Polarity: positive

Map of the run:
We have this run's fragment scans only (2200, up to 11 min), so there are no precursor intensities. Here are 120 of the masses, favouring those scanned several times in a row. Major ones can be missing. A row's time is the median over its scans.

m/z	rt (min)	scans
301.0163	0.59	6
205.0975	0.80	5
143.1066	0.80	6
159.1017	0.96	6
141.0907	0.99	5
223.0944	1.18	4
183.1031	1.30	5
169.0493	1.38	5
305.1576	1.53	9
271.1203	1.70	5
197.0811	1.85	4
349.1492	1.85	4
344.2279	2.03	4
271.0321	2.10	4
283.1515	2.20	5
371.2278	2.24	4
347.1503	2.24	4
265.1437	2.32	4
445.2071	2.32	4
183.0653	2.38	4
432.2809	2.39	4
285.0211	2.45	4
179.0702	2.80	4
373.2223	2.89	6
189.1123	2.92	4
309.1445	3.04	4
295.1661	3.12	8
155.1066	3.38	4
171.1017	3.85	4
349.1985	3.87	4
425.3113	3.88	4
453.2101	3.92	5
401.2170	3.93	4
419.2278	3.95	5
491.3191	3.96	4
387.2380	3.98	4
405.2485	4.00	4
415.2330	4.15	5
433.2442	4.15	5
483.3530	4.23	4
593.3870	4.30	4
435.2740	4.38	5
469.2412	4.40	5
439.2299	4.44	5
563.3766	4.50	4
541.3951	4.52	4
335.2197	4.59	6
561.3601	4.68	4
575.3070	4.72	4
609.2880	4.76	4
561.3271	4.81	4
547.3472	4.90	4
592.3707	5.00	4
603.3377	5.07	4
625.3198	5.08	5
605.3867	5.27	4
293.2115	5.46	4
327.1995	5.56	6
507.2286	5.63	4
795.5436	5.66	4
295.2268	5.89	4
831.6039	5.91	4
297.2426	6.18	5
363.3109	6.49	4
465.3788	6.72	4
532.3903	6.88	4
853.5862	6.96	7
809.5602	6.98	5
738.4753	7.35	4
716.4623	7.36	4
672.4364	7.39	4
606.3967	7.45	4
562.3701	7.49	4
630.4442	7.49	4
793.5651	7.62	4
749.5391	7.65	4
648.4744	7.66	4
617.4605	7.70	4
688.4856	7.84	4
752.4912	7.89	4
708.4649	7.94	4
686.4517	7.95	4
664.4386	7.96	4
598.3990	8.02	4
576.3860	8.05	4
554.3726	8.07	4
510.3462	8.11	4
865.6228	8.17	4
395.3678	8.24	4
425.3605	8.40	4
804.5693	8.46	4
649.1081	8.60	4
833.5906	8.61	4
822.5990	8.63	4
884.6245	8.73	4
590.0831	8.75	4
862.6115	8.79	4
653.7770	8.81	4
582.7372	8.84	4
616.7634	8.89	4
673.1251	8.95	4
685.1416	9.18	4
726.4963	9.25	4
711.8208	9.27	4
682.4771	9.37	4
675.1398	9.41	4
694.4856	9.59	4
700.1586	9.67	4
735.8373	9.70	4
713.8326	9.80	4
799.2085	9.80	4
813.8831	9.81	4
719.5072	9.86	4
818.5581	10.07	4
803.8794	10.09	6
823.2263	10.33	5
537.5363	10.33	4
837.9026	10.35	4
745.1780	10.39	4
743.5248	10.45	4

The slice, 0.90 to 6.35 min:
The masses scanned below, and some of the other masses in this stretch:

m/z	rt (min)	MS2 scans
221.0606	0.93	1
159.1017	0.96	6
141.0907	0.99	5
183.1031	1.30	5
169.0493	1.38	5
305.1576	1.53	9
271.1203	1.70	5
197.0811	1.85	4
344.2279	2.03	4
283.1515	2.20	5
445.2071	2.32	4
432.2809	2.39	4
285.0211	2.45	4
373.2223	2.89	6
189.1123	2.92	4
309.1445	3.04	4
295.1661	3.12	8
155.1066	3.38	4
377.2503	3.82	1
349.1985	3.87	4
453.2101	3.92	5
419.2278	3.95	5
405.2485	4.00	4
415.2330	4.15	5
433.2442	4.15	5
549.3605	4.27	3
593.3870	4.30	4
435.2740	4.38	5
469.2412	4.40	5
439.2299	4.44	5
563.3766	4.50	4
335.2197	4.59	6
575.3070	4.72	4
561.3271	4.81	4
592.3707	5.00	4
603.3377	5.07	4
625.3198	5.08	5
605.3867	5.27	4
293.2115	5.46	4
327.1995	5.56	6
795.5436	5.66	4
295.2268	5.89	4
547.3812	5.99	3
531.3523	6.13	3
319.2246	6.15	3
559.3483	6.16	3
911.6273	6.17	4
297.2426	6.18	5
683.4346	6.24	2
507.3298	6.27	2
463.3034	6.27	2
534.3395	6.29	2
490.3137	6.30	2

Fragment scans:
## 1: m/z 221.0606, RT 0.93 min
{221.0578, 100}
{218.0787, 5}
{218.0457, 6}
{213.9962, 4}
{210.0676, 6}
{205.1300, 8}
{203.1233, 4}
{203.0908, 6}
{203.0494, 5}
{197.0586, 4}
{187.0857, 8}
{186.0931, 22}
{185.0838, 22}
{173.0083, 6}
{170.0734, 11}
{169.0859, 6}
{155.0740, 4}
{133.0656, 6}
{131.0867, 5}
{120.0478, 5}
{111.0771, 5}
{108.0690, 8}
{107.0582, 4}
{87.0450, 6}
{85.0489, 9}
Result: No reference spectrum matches. No confident formula. Mass differences fit H2O to 203.0494, HCl to 185.0838.

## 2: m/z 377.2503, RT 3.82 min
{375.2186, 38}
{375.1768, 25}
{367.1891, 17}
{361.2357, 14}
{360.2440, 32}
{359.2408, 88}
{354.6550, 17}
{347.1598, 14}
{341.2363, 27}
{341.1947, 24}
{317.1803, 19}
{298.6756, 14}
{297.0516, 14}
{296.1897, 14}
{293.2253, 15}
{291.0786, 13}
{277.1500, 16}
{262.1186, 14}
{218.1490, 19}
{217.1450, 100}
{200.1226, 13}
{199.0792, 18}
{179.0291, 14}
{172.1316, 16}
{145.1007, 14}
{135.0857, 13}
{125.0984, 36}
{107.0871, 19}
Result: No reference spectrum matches. No confident formula. By mass alone: 145.1007 C11H13+.

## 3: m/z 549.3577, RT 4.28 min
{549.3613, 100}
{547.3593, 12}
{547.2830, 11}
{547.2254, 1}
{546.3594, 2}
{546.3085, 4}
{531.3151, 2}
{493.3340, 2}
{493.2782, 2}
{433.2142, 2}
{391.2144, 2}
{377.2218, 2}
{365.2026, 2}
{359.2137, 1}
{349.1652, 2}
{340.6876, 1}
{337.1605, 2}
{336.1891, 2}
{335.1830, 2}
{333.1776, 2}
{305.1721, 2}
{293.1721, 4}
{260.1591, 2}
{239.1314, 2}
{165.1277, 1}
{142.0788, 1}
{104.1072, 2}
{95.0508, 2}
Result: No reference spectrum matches. No confident formula. By mass alone: 165.1277 C11H17O+, 104.1072 C5H14NO+.

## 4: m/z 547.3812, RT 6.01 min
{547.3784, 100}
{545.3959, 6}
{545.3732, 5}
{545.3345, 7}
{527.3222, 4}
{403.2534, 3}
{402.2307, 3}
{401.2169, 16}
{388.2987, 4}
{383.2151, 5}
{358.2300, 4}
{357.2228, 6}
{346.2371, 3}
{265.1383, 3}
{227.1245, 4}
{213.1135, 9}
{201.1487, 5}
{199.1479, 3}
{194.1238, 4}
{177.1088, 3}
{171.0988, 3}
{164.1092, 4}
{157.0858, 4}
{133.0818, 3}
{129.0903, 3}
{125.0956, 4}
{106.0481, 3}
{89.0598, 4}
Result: Ion formula probably C27H56NaO9+. Another ion of the same compound would help confirm this.

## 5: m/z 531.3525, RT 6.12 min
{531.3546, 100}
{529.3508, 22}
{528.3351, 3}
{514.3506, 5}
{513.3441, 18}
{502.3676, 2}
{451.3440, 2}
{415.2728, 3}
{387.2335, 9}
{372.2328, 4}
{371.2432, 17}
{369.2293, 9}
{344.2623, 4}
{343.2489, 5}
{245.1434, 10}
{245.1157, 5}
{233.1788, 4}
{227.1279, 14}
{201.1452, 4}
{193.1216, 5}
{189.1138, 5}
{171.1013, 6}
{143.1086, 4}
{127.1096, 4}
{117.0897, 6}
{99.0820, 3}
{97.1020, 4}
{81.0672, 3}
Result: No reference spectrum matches. No confident formula. By mass alone: 171.1013 C9H15O3+.

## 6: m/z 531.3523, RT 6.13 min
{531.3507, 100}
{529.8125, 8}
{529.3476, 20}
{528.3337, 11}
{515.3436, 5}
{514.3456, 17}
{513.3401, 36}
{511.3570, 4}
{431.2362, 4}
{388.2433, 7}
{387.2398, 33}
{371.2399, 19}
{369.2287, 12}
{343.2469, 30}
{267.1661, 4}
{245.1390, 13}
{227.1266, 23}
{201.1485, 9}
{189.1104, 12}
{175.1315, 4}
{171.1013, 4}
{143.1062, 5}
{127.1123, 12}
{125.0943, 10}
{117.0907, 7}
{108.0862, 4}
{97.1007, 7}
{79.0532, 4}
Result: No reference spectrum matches. No confident formula. Mass differences fit H2O to 513.3401. By mass alone: 171.1013 C9H15O3+, 143.1062 C8H15O2+, 117.0907 C6H13O2+, 97.1007 C7H13+.

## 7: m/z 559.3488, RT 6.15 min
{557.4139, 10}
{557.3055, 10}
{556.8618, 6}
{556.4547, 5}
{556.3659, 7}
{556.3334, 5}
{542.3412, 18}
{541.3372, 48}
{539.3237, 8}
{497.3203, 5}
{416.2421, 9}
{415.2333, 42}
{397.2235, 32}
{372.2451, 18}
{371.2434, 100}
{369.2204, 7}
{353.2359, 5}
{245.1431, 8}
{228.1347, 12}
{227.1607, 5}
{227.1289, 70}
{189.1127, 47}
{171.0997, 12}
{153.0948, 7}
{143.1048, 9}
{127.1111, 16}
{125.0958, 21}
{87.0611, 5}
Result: Ion formula probably C29H51O10+.
Annotated peaks: m/z 125.0958 C8H13O+; m/z 127.1111 C8H15O+; m/z 189.1127 C9H17O4+; m/z 371.2434 C20H35O6+ (loss of C9H16O4); m/z 415.2333 C21H35O8+ (loss of C8H16O2); m/z 541.3372 C29H49O9+ (loss of H2O)

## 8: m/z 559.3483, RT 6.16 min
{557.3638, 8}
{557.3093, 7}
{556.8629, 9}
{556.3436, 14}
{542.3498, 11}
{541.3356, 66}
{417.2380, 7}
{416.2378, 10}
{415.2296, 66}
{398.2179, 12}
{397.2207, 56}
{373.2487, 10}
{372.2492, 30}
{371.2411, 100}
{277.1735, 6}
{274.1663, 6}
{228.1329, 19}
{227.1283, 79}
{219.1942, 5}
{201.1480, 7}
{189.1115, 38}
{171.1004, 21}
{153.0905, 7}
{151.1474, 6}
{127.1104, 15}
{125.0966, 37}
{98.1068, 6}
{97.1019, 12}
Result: Ion formula probably C29H51O10+.
Annotated peaks: m/z 97.1019 C7H13+; m/z 125.0966 C8H13O+; m/z 151.1474 C11H19+; m/z 153.0905 C9H13O2+; m/z 171.1004 C9H15O3+; m/z 189.1115 C9H17O4+; m/z 201.1480 C11H21O3+; m/z 219.1942 C12H27O3+; m/z 227.1283 C12H19O4+; m/z 371.2411 C20H35O6+ (loss of C9H16O4); m/z 397.2207 C21H33O7+ (loss of C8H18O3); m/z 416.2378 C21H36O8+•; m/z 541.3356 C29H49O9+ (loss of H2O)

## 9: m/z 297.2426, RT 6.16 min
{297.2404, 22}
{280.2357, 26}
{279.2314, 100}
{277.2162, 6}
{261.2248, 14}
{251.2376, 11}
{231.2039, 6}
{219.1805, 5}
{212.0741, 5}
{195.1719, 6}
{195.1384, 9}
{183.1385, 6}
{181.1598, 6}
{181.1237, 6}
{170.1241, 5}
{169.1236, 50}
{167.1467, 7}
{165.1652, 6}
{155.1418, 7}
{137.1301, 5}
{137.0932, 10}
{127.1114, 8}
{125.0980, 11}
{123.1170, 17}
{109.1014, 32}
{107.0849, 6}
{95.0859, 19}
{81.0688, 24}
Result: Ion formula C18H33O3+; adduct and structure open. A better scan would help confirm this.
Annotated peaks: m/z 81.0688 C6H9+; m/z 95.0859 C7H11+; m/z 107.0849 C8H11+ (loss of C10H22O3); m/z 109.1014 C8H13+ (loss of C10H20O3); m/z 123.1170 C9H15+ (loss of C9H18O3); m/z 127.1114 C8H15O+ (loss of C10H18O2); m/z 155.1418 C10H19O+ (loss of C8H14O2); m/z 183.1385 C11H19O2+ (loss of C7H14O); m/z 195.1384 C12H19O2+ (loss of C6H14O); m/z 251.2376 C17H31O+ (loss of CH2O2); m/z 279.2314 C18H31O2+ (loss of H2O); m/z 297.2404 precursor

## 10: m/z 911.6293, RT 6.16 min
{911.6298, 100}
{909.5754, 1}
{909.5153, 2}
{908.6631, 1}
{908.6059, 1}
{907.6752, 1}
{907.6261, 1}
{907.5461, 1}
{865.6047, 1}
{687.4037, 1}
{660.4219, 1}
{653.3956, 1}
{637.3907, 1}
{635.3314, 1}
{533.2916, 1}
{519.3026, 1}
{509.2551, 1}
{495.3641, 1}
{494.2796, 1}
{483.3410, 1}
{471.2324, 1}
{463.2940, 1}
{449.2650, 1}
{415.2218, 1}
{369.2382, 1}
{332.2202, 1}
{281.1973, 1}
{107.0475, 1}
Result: Ion formula probably C45H92NaO16+. Another ion of the same compound would help confirm this.

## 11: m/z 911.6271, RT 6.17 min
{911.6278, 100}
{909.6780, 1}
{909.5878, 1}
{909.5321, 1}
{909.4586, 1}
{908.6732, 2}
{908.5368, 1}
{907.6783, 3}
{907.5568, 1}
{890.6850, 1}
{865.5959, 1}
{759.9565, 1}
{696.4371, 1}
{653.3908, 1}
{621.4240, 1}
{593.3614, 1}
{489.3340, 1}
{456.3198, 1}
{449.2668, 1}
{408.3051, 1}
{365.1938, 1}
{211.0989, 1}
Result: Ion formula probably C45H92NaO16+. Another ion of the same compound would help confirm this.

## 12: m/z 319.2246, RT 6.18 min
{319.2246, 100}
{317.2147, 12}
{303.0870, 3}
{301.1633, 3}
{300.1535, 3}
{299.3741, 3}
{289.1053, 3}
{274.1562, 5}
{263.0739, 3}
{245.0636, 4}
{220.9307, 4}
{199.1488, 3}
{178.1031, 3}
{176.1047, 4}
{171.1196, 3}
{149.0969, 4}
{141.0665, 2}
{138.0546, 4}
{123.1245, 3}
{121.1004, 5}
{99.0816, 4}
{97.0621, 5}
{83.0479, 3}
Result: Ion formula C18H32NaO3+; adduct and structure open. Another ion of the same compound would help confirm this.

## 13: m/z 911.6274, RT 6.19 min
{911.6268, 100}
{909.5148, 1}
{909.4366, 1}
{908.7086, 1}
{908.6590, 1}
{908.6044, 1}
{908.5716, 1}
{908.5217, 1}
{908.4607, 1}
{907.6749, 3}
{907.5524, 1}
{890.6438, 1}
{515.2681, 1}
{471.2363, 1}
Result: Ion formula probably C45H92NaO16+. Another ion of the same compound would help confirm this.

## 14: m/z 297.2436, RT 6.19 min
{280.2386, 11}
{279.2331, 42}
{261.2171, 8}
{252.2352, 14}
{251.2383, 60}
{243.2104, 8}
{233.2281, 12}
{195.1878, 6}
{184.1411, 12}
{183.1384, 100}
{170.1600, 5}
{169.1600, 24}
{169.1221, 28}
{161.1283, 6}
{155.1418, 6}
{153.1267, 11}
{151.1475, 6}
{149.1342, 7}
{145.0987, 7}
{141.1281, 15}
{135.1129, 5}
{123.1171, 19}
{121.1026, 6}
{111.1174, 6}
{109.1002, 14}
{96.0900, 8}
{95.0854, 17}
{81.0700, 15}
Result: Ion formula C18H33O3+; adduct and structure open. A better scan would help confirm this.
Annotated peaks: m/z 81.0700 C6H9+; m/z 95.0854 C7H11+; m/z 109.1002 C8H13+ (loss of C10H20O3); m/z 111.1174 C8H15+ (loss of C10H18O3); m/z 123.1171 C9H15+ (loss of C9H18O3); m/z 141.1281 C9H17O+ (loss of C9H16O2); m/z 151.1475 C11H19+ (loss of C7H14O3); m/z 153.1267 C10H17O+ (loss of C8H16O2); m/z 155.1418 C10H19O+ (loss of C8H14O2); m/z 169.1221 C10H17O2+ (loss of C8H16O); m/z 183.1384 C11H19O2+ (loss of C7H14O); m/z 243.2104 C18H27+ (loss of 3 H2O)

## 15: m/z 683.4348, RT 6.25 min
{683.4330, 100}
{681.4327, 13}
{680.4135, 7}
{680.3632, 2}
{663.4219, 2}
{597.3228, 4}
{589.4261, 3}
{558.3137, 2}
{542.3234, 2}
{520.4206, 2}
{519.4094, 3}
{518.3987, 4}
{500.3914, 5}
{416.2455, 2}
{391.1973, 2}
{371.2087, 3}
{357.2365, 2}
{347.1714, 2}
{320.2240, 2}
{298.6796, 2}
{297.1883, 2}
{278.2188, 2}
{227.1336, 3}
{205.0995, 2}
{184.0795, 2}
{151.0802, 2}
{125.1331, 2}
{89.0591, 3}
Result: Ion formula probably C37H63O11+. A better scan would help confirm this.

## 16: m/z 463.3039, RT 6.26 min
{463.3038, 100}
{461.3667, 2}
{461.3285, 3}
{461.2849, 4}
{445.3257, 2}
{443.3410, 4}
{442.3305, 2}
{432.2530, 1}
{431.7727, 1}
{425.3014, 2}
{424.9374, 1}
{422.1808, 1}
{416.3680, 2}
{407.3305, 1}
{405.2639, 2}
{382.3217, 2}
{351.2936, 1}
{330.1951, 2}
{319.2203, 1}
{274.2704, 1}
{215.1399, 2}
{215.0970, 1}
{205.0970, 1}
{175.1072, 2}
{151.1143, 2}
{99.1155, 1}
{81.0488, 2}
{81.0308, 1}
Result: Ion formula probably C25H44NaO6+. Another ion of the same compound would help confirm this.

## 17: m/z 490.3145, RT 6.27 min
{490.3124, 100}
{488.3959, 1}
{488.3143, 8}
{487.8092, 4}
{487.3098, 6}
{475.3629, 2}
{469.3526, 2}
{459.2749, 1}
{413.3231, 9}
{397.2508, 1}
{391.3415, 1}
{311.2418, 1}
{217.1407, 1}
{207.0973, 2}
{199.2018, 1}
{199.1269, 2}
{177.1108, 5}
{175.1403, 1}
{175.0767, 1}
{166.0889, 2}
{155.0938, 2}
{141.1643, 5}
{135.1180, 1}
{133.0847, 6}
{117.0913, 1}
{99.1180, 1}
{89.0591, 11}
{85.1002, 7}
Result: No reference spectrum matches. No confident formula. By mass alone: 117.0913 C6H13O2+, 89.0591 C4H9O2+. Possible markers: 89.0591 (polyethylene glycol unit).

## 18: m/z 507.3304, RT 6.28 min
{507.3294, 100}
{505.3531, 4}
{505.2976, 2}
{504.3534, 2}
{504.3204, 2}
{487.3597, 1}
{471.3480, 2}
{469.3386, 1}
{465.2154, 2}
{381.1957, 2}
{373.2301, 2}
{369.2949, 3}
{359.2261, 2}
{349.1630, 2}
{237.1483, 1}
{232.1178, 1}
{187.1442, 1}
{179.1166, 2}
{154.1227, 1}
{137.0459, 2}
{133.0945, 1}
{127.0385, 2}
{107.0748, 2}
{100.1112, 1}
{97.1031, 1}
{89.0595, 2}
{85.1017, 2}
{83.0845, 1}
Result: Ion formula probably C29H47O7+. A better scan would help confirm this.

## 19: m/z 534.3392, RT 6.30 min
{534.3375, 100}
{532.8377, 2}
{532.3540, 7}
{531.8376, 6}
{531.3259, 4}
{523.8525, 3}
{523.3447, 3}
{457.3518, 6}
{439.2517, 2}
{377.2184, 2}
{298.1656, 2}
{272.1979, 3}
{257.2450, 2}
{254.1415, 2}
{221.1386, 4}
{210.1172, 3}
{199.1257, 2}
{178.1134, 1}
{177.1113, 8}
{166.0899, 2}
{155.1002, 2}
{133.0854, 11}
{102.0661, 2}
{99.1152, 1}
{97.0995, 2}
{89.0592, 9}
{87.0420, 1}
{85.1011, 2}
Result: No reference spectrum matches. No confident formula. By mass alone: 102.0661 C3H8N3O+, 89.0592 C4H9O2+, 85.1011 C6H13+. Possible markers: 89.0592 (polyethylene glycol unit).

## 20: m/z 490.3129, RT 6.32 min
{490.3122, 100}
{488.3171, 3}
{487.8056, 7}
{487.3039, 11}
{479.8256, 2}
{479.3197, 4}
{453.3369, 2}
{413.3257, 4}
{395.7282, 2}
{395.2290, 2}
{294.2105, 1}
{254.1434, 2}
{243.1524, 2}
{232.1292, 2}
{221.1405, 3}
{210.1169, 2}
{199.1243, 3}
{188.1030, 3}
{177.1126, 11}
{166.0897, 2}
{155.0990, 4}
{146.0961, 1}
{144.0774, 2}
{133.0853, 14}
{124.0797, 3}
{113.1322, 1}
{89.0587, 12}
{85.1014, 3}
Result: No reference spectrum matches. No confident formula. By mass alone: 146.0961 C10H12N+, 113.1322 C8H17+, 85.1014 C6H13+.

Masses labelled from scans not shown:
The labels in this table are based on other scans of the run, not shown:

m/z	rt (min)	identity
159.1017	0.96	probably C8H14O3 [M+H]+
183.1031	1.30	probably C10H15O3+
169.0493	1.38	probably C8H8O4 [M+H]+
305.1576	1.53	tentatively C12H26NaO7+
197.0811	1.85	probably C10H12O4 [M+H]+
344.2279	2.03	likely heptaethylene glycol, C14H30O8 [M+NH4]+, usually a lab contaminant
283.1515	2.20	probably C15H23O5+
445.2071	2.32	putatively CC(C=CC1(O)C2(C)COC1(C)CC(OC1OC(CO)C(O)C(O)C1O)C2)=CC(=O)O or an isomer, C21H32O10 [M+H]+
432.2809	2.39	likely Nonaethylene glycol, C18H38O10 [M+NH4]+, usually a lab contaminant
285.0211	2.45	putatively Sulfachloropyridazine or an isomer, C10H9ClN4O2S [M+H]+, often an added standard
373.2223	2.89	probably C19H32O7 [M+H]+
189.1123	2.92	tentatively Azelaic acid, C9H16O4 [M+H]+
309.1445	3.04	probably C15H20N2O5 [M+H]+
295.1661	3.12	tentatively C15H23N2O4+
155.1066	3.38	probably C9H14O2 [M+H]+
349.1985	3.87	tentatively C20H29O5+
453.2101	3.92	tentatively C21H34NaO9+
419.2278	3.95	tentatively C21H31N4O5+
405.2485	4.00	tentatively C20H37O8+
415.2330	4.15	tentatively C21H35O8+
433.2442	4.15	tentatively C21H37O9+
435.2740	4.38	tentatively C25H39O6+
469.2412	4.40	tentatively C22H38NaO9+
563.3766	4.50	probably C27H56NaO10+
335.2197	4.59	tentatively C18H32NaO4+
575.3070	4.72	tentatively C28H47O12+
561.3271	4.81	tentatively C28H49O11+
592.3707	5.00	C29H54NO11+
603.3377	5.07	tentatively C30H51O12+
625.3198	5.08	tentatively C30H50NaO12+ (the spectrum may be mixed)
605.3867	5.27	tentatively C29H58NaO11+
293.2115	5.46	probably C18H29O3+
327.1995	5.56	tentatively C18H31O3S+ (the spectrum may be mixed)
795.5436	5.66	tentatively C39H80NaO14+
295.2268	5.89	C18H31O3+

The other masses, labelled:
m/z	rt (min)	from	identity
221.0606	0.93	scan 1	unknown
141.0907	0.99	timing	probably [M+H-H2O]+ of the molecule that gives 159.1017 (C8H14O3)
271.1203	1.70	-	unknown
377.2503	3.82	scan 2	unknown
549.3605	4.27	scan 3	unknown
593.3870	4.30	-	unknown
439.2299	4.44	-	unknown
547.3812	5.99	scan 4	tentatively C27H56NaO9+, in a PEG-type series, so probably a contaminant
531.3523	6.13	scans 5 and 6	unknown
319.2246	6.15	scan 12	probably C18H32NaO3+
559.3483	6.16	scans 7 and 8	tentatively C29H51O10+
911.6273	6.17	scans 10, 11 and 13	tentatively C45H92NaO16+
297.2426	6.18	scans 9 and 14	probably C18H33O3+
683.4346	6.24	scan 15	tentatively C37H63O11+
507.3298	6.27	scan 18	tentatively C29H47O7+
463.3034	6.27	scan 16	tentatively C25H44NaO6+
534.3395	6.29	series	likely an ethoxylated polymer, one of a series with steps of C2H4O
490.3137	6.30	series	likely an ethoxylated polymer, one of a series with steps of C2H4O

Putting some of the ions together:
- At 0.96 min, 2 masses probably come from one molecule, C8H14O3: 159.1017 [M+H]+ and 141.0907 [M+H-H2O]+.